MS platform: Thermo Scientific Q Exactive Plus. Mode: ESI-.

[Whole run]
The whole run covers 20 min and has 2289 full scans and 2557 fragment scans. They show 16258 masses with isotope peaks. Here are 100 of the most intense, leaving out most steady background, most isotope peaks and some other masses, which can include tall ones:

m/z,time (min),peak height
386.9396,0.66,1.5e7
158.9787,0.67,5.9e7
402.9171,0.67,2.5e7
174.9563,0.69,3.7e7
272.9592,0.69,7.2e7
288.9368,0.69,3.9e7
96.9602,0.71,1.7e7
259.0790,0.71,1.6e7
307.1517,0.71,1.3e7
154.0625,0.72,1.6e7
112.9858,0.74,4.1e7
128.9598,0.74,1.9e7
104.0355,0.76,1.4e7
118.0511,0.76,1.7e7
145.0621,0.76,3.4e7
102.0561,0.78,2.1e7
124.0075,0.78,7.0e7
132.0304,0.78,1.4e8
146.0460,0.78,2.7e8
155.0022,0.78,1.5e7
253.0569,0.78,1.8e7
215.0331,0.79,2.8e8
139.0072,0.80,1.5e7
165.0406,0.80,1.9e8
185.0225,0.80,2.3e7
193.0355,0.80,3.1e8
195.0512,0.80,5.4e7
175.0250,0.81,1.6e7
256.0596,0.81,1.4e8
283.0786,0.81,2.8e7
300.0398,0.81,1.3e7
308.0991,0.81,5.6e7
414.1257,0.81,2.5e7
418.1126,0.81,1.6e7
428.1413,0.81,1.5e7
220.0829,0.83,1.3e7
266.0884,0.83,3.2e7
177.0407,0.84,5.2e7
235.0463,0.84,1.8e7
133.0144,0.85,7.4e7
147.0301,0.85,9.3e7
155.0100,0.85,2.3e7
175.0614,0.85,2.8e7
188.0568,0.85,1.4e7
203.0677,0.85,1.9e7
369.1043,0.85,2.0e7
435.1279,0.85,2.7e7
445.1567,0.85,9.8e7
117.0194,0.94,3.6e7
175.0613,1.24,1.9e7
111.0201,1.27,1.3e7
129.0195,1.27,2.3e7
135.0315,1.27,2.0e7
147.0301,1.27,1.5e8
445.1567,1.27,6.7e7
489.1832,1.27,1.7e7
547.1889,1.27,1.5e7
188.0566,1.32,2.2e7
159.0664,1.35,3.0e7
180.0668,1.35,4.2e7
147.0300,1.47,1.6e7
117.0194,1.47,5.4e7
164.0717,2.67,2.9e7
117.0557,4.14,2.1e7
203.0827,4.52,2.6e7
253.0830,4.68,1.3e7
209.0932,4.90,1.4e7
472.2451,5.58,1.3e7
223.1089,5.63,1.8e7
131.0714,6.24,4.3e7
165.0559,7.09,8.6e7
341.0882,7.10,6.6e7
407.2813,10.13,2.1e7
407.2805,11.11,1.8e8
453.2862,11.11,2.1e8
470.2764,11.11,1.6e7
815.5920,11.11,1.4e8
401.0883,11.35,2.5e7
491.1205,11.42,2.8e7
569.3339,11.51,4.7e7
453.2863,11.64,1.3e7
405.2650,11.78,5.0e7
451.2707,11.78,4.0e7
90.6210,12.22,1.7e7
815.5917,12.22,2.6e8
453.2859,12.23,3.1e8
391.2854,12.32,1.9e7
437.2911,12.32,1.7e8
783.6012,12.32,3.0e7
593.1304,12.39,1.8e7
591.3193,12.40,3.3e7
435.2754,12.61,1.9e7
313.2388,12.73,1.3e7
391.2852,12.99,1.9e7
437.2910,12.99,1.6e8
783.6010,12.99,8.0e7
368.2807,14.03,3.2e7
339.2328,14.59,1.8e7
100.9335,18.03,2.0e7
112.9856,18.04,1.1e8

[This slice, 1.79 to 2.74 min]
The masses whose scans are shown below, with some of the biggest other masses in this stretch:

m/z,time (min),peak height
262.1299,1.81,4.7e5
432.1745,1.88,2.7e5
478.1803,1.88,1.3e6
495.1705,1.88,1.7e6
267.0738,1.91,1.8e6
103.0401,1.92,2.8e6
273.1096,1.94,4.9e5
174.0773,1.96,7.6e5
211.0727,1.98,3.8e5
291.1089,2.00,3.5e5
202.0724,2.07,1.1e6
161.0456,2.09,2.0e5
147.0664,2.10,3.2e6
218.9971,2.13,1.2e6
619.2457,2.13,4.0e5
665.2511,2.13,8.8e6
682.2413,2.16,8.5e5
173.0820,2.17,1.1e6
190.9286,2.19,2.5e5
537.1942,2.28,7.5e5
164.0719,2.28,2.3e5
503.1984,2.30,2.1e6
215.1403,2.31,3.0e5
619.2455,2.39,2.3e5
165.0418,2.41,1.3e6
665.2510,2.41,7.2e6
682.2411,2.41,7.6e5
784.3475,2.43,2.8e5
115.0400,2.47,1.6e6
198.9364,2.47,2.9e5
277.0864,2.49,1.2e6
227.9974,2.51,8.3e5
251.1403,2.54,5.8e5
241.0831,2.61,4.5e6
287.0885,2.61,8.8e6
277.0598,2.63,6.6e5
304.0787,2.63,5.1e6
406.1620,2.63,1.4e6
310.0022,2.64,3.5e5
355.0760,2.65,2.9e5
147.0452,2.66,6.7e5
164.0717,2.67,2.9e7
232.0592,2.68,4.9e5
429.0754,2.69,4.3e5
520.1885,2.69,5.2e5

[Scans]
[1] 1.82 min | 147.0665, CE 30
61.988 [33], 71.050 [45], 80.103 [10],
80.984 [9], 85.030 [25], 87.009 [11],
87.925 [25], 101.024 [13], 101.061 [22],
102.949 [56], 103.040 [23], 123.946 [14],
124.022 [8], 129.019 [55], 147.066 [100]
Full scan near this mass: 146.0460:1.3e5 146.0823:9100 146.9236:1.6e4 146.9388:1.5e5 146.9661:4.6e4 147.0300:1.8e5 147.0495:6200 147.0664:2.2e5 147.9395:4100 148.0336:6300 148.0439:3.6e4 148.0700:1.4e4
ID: Ion formula C6H11O4-; adduct and structure open. The spectrum may be mixed.

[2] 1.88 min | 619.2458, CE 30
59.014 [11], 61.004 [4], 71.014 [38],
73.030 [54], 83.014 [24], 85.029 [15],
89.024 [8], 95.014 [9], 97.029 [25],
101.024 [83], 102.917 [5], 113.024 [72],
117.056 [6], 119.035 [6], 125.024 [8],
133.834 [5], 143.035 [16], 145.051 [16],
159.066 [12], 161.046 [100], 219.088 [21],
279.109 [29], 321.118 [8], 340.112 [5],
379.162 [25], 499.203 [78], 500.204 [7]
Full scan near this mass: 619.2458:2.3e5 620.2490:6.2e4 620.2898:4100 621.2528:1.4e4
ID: Likely formula C24H44O18 ([M-H]-, ion C24H43O18-). Estimated probability 0.73.
Fragment ions: 499.203: C20H35O14- | 379.162: C16H27O10- | 279.109: C11H19O8- | 219.088: C9H15O6- | 161.046: C6H9O5- | 159.066: C7H11O4- | 145.051: C6H9O4- | 143.035: C6H7O4- | 125.024: C6H5O3- | 119.035: C4H7O4- | 117.056: C5H9O3- | 113.024: C5H5O3- | 101.024: C4H5O3- | 97.029: C5H5O2- | 95.014: C5H3O2- | 89.024: C3H5O3- | 85.029: C4H5O2- | 83.014: C4H3O2- | 73.030: C3H5O2- | 71.014: C3H3O2- | 59.014: C2H3O2-

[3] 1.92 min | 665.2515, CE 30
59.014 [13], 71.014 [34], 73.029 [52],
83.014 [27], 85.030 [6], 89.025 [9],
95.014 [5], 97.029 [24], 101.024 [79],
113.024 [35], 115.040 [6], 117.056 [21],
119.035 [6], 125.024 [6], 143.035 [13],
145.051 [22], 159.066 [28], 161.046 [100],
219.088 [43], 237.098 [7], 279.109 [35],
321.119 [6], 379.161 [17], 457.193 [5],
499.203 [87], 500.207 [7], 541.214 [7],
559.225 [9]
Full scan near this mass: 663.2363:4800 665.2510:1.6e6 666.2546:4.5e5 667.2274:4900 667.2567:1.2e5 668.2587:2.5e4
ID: Appears at about the same time as scan 2, and together they fit one molecule, C24H44O18, as [M-H]- there and [M+HCOO]- here. So this ion is probably C25H45O20-.
Fragment ions: 559.225: C22H39O16- | 541.214: C22H37O15- | 499.203: C20H35O14- | 457.193: C18H33O13- | 379.161: C16H27O10- | 321.119: C13H21O9- | 279.109: C11H19O8- | 237.098: C9H17O7- | 219.088: C9H15O6- | 161.046: C6H9O5- | 159.066: C7H11O4- | 145.051: C6H9O4- | 143.035: C6H7O4- | 125.024: C6H5O3- | 119.035: C4H7O4- | 117.056: C5H9O3- | 115.040: C5H7O3- | 113.024: C5H5O3- | 101.024: C4H5O3- | 97.029: C5H5O2- | 95.014: C5H3O2- | 89.025: C3H5O3- | 85.030: C4H5O2- | 83.014: C4H3O2- | 73.029: C3H5O2- | 71.014: C3H3O2- | 59.014: C2H3O2-

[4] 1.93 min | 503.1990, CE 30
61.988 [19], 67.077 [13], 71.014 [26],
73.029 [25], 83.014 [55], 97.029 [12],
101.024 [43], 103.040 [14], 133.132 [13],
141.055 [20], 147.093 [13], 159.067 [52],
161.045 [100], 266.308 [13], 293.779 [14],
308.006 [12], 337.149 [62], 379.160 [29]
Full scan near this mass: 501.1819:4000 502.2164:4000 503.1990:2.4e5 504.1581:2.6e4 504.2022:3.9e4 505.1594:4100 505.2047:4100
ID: Ion formula C19H35O15-; adduct and structure open. Estimated probability 0.95.
Fragment ions: 379.160: C16H27O10- | 337.149: C14H25O9- | 161.045: C6H9O5- | 159.067: C7H11O4- | 141.055: C7H9O3- | 103.040: C4H7O3- | 101.024: C4H5O3- | 97.029: C5H5O2- | 83.014: C4H3O2- | 73.029: C3H5O2- | 71.014: C3H3O2-

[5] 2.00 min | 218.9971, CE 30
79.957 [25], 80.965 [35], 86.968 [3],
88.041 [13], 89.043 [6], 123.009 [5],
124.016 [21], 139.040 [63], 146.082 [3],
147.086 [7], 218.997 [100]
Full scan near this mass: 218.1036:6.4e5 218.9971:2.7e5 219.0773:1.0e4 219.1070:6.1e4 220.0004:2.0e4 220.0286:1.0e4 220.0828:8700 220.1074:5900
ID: Likely formula C7H8O6S ([M-H]-, ion C7H7O6S-). Estimated probability 0.95. Likely class: Organic sulfuric acids and derivatives.
Fragment ions: 218.997: C7H7O6S- precursor | 139.040: C7H7O3- (loss of SO3) | 124.016: C6H4O3-• | 80.965: HO3S-
Possible structures for C7H8O6S [M-H]- (probability): 13% COc1cc(OS(=O)(=O)O)ccc1O (in silico) | 9% (4-hydroxy-2-methoxyphenyl) hydrogen sulfate, COc1cc(O)ccc1OS(=O)(=O)O | 6% 2-methylpyrogallol sulfate, COc1c(O)cccc1OS(=O)(=O)O | 72% something else

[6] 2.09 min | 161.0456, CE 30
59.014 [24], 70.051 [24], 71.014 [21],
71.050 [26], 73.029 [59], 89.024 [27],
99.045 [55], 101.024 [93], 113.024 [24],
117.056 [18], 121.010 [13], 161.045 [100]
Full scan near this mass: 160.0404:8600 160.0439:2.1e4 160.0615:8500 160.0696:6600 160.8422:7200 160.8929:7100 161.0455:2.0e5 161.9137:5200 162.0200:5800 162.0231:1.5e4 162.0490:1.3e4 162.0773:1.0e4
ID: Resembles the [M-H]- spectrum of Ascorbic acid (O=C1OC(C(O)CO)C(O)=C1O, m/z 175.0248); the precursor differs by +H2 -O. Likely C6H10O5, observed as [M-H]-. The scaffold is a hypothesis.
Fragment ions: 161.045: C6H9O5- precursor | 113.024: C5H5O3- (loss of CH4O2) | 101.024: C4H5O3- (loss of C2H4O2) | 99.045: C5H7O2- (loss of CH2O3) | 73.029: C3H5O2- (loss of C3H4O3) | 71.050: C4H7O- (loss of C2H2O4) | 71.014: C3H3O2- (loss of C3H6O3) | 59.014: C2H3O2-

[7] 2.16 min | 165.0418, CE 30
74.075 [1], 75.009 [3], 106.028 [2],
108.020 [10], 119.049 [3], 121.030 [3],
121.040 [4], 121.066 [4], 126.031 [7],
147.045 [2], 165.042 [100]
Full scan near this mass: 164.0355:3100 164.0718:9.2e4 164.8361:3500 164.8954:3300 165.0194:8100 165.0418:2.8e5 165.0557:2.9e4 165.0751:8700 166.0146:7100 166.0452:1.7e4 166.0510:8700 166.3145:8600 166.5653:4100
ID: Ion formula C6H5N4O2-; adduct and structure open.

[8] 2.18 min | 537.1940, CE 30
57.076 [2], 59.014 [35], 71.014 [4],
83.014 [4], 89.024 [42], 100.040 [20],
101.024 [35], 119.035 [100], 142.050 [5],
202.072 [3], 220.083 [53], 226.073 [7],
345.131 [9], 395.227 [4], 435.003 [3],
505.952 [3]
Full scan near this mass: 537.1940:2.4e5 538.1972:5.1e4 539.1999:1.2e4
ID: Tentatively (NAG)(DAM)-None, CC(=O)NC1C(OC2C(COC(C)=O)OC(O)C(NC(C)=O)C2OC(C)C(=O)O)OC(CO)C(O)C1O or a related isomer (C21H34N2O14, [M-H]-). Estimated probability 0.64.
Fragment ions: 345.131: C14H21N2O8- | 226.073: C10H12NO5- | 220.083: C8H14NO6- | 142.050: C6H8NO3- | 119.035: C4H7O4- | 101.024: C4H5O3- | 100.040: C4H6NO2- | 89.024: C3H5O3- | 59.014: C2H3O2-
Possible structures for C21H34N2O14 [M-H]- (probability): 12% (NAG)(DAM)-None, CC(=O)NC1C(OC2C(COC(C)=O)OC(O)C(NC(C)=O)C2OC(C)C(=O)O)OC(CO)C(O)C1O | 88% something else

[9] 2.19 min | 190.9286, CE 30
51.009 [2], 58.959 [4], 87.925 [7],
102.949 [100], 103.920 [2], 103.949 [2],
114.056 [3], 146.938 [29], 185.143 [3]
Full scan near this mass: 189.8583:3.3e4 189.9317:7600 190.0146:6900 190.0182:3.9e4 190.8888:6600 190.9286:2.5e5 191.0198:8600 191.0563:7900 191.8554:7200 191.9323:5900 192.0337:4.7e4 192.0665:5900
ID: Likely inorganic or metal-containing ion. Estimated probability 0.80.

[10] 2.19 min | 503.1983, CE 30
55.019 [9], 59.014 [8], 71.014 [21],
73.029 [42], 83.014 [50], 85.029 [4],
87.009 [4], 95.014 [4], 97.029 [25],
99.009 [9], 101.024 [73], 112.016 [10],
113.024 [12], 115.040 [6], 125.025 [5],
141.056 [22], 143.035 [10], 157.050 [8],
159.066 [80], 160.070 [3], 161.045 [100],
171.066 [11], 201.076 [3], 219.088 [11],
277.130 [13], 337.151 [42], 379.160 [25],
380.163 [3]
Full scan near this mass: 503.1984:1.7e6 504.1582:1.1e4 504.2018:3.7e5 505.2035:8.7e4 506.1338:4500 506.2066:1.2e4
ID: Likely formula C18H34O13 ([M+HCOO]-, ion C19H35O15-). Estimated probability 0.86.
Fragment ions: 379.160: C16H27O10- | 337.151: C14H25O9- | 277.130: C12H21O7- | 219.088: C9H15O6- | 171.066: C8H11O4- | 161.045: C6H9O5- | 159.066: C7H11O4- | 157.050: C7H9O4- | 143.035: C6H7O4- | 141.056: C7H9O3- | 125.025: C6H5O3- | 115.040: C5H7O3- | 113.024: C5H5O3- | 101.024: C4H5O3- | 99.009: C4H3O3- | 97.029: C5H5O2- | 87.009: C3H3O3- | 85.029: C4H5O2- | 83.014: C4H3O2- | 73.029: C3H5O2- | 71.014: C3H3O2- | 59.014: C2H3O2- | 55.019: C3H3O-

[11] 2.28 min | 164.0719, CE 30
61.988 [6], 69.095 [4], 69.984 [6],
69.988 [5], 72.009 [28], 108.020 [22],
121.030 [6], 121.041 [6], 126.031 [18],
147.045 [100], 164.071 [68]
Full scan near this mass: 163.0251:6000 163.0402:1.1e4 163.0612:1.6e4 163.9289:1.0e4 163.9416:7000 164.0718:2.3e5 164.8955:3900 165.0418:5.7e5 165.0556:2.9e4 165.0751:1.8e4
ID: Likely Phenylalanine, NC(Cc1ccccc1)C(=O)O (C9H11NO2, [M-H]-). Estimated probability 0.72. Likely class: Carboxylic acids and derivatives.
Fragment ions: 164.071: C9H10NO2- precursor | 147.045: C9H7O2- (loss of NH3) | 121.030: C7H5O2- (loss of C2H5N) | 72.009: C2H2NO2- (loss of C7H8)
Possible structures for C9H11NO2 [M-H]- (probability): 72% Phenylalanine, NC(Cc1ccccc1)C(=O)O | 28% something else

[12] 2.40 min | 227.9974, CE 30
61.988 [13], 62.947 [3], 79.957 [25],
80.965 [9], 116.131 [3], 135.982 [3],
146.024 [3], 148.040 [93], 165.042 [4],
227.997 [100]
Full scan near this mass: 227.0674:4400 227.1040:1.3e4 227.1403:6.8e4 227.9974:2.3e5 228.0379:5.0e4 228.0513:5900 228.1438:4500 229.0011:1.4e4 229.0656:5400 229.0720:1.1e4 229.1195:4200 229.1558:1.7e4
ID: Ion formula C8H6NO5S-; adduct and structure open. Estimated probability 1.00.
Fragment ions: 227.997: C8H6NO5S- precursor | 148.040: C8H6NO2- (loss of SO3) | 80.965: HO3S-

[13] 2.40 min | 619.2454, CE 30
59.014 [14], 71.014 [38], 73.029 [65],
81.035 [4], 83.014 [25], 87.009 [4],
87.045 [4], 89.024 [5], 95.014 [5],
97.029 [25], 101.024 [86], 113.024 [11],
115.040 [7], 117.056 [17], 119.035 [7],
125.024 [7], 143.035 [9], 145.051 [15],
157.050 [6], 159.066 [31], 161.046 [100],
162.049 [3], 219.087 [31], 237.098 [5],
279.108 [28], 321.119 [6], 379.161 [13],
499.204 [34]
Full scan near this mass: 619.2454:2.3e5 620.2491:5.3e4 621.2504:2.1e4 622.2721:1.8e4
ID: Likely formula C24H44O18 ([M-H]-, ion C24H43O18-). Estimated probability 0.73.
Fragment ions: 499.204: C20H35O14- | 379.161: C16H27O10- | 321.119: C13H21O9- | 279.108: C11H19O8- | 237.098: C9H17O7- | 219.087: C9H15O6- | 161.046: C6H9O5- | 159.066: C7H11O4- | 157.050: C7H9O4- | 145.051: C6H9O4- | 143.035: C6H7O4- | 125.024: C6H5O3- | 119.035: C4H7O4- | 117.056: C5H9O3- | 115.040: C5H7O3- | 113.024: C5H5O3- | 101.024: C4H5O3- | 97.029: C5H5O2- | 95.014: C5H3O2- | 89.024: C3H5O3- | 83.014: C4H3O2- | 73.029: C3H5O2- | 71.014: C3H3O2- | 59.014: C2H3O2-

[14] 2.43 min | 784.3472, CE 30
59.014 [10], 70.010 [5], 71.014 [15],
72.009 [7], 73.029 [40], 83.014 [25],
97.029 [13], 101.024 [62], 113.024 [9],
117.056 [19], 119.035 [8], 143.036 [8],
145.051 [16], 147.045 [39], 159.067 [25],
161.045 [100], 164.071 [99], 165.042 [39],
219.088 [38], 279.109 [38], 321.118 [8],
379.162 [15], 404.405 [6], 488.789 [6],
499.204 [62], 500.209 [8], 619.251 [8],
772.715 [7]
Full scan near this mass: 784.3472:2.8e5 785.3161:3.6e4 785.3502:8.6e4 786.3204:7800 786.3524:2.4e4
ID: Unknown.

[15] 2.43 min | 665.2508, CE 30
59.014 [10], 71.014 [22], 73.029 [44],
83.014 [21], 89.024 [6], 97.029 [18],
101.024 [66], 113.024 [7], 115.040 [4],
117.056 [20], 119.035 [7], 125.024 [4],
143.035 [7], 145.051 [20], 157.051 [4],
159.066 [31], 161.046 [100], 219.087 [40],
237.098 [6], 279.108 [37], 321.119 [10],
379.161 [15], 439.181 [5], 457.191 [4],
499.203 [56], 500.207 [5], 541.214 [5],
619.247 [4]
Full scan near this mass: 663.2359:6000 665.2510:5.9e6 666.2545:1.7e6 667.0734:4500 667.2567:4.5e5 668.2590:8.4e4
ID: Appears at about the same time as scan 13, and together they fit one molecule, C24H44O18, as [M-H]- there and [M+HCOO]- here. That would make the ion C25H45O20-.
Fragment ions: 541.214: C22H37O15- | 499.203: C20H35O14- | 439.181: C18H31O12- | 379.161: C16H27O10- | 321.119: C13H21O9- | 279.108: C11H19O8- | 237.098: C9H17O7- | 219.087: C9H15O6- | 161.046: C6H9O5- | 159.066: C7H11O4- | 157.051: C7H9O4- | 145.051: C6H9O4- | 143.035: C6H7O4- | 125.024: C6H5O3- | 119.035: C4H7O4- | 117.056: C5H9O3- | 115.040: C5H7O3- | 113.024: C5H5O3- | 101.024: C4H5O3- | 97.029: C5H5O2- | 89.024: C3H5O3- | 83.014: C4H3O2- | 73.029: C3H5O2- | 71.014: C3H3O2- | 59.014: C2H3O2-

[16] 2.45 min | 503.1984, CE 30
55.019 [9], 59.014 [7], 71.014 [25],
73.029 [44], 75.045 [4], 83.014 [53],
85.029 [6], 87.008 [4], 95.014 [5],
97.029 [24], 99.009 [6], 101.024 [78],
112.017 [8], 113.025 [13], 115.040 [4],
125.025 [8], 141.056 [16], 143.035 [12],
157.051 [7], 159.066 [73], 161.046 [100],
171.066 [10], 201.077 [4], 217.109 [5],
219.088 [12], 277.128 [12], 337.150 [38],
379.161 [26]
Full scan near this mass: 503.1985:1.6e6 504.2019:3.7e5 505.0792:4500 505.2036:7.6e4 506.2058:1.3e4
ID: Likely formula C18H34O13 ([M+HCOO]-, ion C19H35O15-). Estimated probability 0.86.
Fragment ions: 379.161: C16H27O10- | 337.150: C14H25O9- | 277.128: C12H21O7- | 219.088: C9H15O6- | 217.109: C10H17O5- | 171.066: C8H11O4- | 161.046: C6H9O5- | 159.066: C7H11O4- | 157.051: C7H9O4- | 143.035: C6H7O4- | 141.056: C7H9O3- | 125.025: C6H5O3- | 115.040: C5H7O3- | 113.025: C5H5O3- | 101.024: C4H5O3- | 99.009: C4H3O3- | 97.029: C5H5O2- | 95.014: C5H3O2- | 87.008: C3H3O3- | 85.029: C4H5O2- | 83.014: C4H3O2- | 73.029: C3H5O2- | 71.014: C3H3O2- | 59.014: C2H3O2- | 55.019: C3H3O-

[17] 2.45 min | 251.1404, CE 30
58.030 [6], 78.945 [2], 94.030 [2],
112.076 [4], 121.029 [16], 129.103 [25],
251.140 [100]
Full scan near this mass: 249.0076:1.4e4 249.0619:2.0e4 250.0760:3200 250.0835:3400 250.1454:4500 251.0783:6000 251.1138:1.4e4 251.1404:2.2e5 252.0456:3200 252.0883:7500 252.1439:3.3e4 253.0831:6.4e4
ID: Ion formula C13H19N2O3-; adduct and structure open. Estimated probability 1.00. Likely class: Phenols.
Fragment ions: 251.140: C13H19N2O3- precursor | 129.103: C6H13N2O- | 121.029: C7H5O2- | 112.076: C6H10NO- | 94.030: C5H4NO- | 58.030: C2H4NO-

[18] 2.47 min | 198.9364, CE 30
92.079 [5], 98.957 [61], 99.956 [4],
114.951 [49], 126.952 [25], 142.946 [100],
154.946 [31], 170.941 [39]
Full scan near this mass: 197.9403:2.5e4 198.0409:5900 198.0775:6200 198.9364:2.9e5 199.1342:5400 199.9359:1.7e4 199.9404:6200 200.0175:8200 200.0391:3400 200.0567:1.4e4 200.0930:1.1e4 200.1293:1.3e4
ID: Likely inorganic or metal-containing ion. Estimated probability 0.80.

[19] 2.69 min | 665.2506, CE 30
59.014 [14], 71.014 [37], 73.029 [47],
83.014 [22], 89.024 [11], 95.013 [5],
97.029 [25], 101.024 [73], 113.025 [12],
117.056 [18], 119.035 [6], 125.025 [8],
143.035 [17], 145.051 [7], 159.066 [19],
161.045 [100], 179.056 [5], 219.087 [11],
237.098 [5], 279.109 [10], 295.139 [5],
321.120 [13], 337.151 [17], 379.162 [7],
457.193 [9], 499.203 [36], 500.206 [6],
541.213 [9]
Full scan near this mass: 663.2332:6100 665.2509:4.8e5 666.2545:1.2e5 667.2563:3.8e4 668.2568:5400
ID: This mass peaks at the same time as that of scan 13, and the two masses fit one molecule, C24H44O18, as [M-H]- there and [M+HCOO]- here. The ion is then C25H45O20-.
Fragment ions: 541.213: C22H37O15- | 499.203: C20H35O14- | 457.193: C18H33O13- | 379.162: C16H27O10- | 337.151: C14H25O9- | 321.120: C13H21O9- | 295.139: C12H23O8- | 279.109: C11H19O8- | 237.098: C9H17O7- | 219.087: C9H15O6- | 179.056: C6H11O6- | 161.045: C6H9O5- | 159.066: C7H11O4- | 145.051: C6H9O4- | 143.035: C6H7O4- | 125.025: C6H5O3- | 119.035: C4H7O4- | 117.056: C5H9O3- | 113.025: C5H5O3- | 101.024: C4H5O3- | 97.029: C5H5O2- | 95.013: C5H3O2- | 89.024: C3H5O3- | 83.014: C4H3O2- | 73.029: C3H5O2- | 71.014: C3H3O2- | 59.014: C2H3O2-

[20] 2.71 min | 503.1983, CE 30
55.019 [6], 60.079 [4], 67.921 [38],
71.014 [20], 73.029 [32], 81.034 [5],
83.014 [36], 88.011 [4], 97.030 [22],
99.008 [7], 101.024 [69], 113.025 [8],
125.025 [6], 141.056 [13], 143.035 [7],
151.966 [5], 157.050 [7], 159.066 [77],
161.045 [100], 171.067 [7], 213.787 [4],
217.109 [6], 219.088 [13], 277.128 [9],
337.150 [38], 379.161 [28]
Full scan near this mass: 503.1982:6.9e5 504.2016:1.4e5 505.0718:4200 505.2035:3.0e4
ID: Likely formula C18H34O13 ([M+HCOO]-, ion C19H35O15-). Estimated probability 0.86.
Fragment ions: 379.161: C16H27O10- | 337.150: C14H25O9- | 277.128: C12H21O7- | 219.088: C9H15O6- | 217.109: C10H17O5- | 171.067: C8H11O4- | 161.045: C6H9O5- | 159.066: C7H11O4- | 157.050: C7H9O4- | 143.035: C6H7O4- | 141.056: C7H9O3- | 125.025: C6H5O3- | 113.025: C5H5O3- | 101.024: C4H5O3- | 99.008: C4H3O3- | 97.030: C5H5O2- | 83.014: C4H3O2- | 81.034: C5H5O- | 73.029: C3H5O2- | 71.014: C3H3O2- | 55.019: C3H3O-

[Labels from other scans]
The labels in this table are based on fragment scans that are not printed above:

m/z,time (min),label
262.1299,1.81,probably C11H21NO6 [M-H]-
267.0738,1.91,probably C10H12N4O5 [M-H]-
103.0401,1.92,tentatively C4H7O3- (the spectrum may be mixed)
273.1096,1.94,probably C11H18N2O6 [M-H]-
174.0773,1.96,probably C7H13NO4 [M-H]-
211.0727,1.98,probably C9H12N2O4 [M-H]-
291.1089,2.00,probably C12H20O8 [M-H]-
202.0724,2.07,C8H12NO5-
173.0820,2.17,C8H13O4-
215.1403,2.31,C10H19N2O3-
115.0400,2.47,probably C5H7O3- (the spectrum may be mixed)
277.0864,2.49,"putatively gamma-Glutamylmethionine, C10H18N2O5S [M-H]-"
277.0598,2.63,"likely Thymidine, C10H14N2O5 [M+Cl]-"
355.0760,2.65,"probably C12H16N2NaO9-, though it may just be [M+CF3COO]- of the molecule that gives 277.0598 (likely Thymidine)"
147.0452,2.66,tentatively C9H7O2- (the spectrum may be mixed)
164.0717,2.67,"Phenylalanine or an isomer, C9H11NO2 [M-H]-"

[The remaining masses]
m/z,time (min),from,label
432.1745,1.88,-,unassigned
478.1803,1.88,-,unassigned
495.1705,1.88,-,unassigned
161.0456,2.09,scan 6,probably C6H10O5 [M-H]-
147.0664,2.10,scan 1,probably C6H11O4- (the spectrum may be mixed)
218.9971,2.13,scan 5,probably C7H8O6S [M-H]-
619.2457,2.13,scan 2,probably C24H44O18 [M-H]-
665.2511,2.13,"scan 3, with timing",probably [M+HCOO]- of the molecule that gives 619.2457 (C24H44O18)
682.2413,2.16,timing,probably [M+NO3]- of the molecule that gives 619.2457 (C24H44O18)
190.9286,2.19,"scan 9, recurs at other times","probably an inorganic or metal-containing ion (perhaps background, or a peak's tail)"
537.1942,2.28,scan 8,"tentatively (NAG)(DAM)-None or an isomer, C21H34N2O14 [M-H]-"
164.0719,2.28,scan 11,"likely Phenylalanine, C9H11NO2 [M-H]-"
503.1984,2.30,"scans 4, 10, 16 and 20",probably C18H34O13 [M+HCOO]-
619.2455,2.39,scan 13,probably C24H44O18 [M-H]-
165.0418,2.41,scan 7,probably C6H5N4O2-
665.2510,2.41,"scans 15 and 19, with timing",probably [M+HCOO]- of the molecule that gives 619.2455 (C24H44O18)
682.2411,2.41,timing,probably [M+NO3]- of the molecule that gives 619.2455 (C24H44O18)
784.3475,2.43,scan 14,unassigned
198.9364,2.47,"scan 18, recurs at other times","probably an inorganic or metal-containing ion (perhaps background, or a peak's tail)"
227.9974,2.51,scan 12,C8H6NO5S-
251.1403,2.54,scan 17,C13H19N2O3-
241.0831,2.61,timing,probably [M-H]- of the molecule that gives 277.0598 (likely Thymidine)
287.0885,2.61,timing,probably [M+HCOO]- of the molecule that gives 277.0598 (likely Thymidine)
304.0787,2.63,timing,probably [M+NO3]- of the molecule that gives 277.0598 (likely Thymidine)
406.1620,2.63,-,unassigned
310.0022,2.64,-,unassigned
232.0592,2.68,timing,probably [M-H+HCOONa]- of the molecule that gives 164.0717 (Phenylalanine or an isomer)
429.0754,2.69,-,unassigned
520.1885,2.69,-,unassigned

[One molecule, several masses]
- At 2.13 min, 3 masses probably come from one molecule, C24H44O18: 619.2457 [M-H]-, 665.2511 [M+HCOO]- and 682.2413 [M+NO3]-.
- At 2.39 min, 3 masses probably come from one molecule, C24H44O18: 619.2455 [M-H]-, 665.2510 [M+HCOO]- and 682.2411 [M+NO3]-.
- At 2.63 min, 4 masses probably come from one molecule, likely Thymidine (C10H14N2O5): 277.0598 [M+Cl]-, 241.0831 [M-H]-, 287.0885 [M+HCOO]- and 304.0787 [M+NO3]-.
- At 2.67 min, 2 masses probably come from one molecule, Phenylalanine or an isomer (C9H11NO2): 164.0717 [M-H]- and 232.0592 [M-H+HCOONa]-.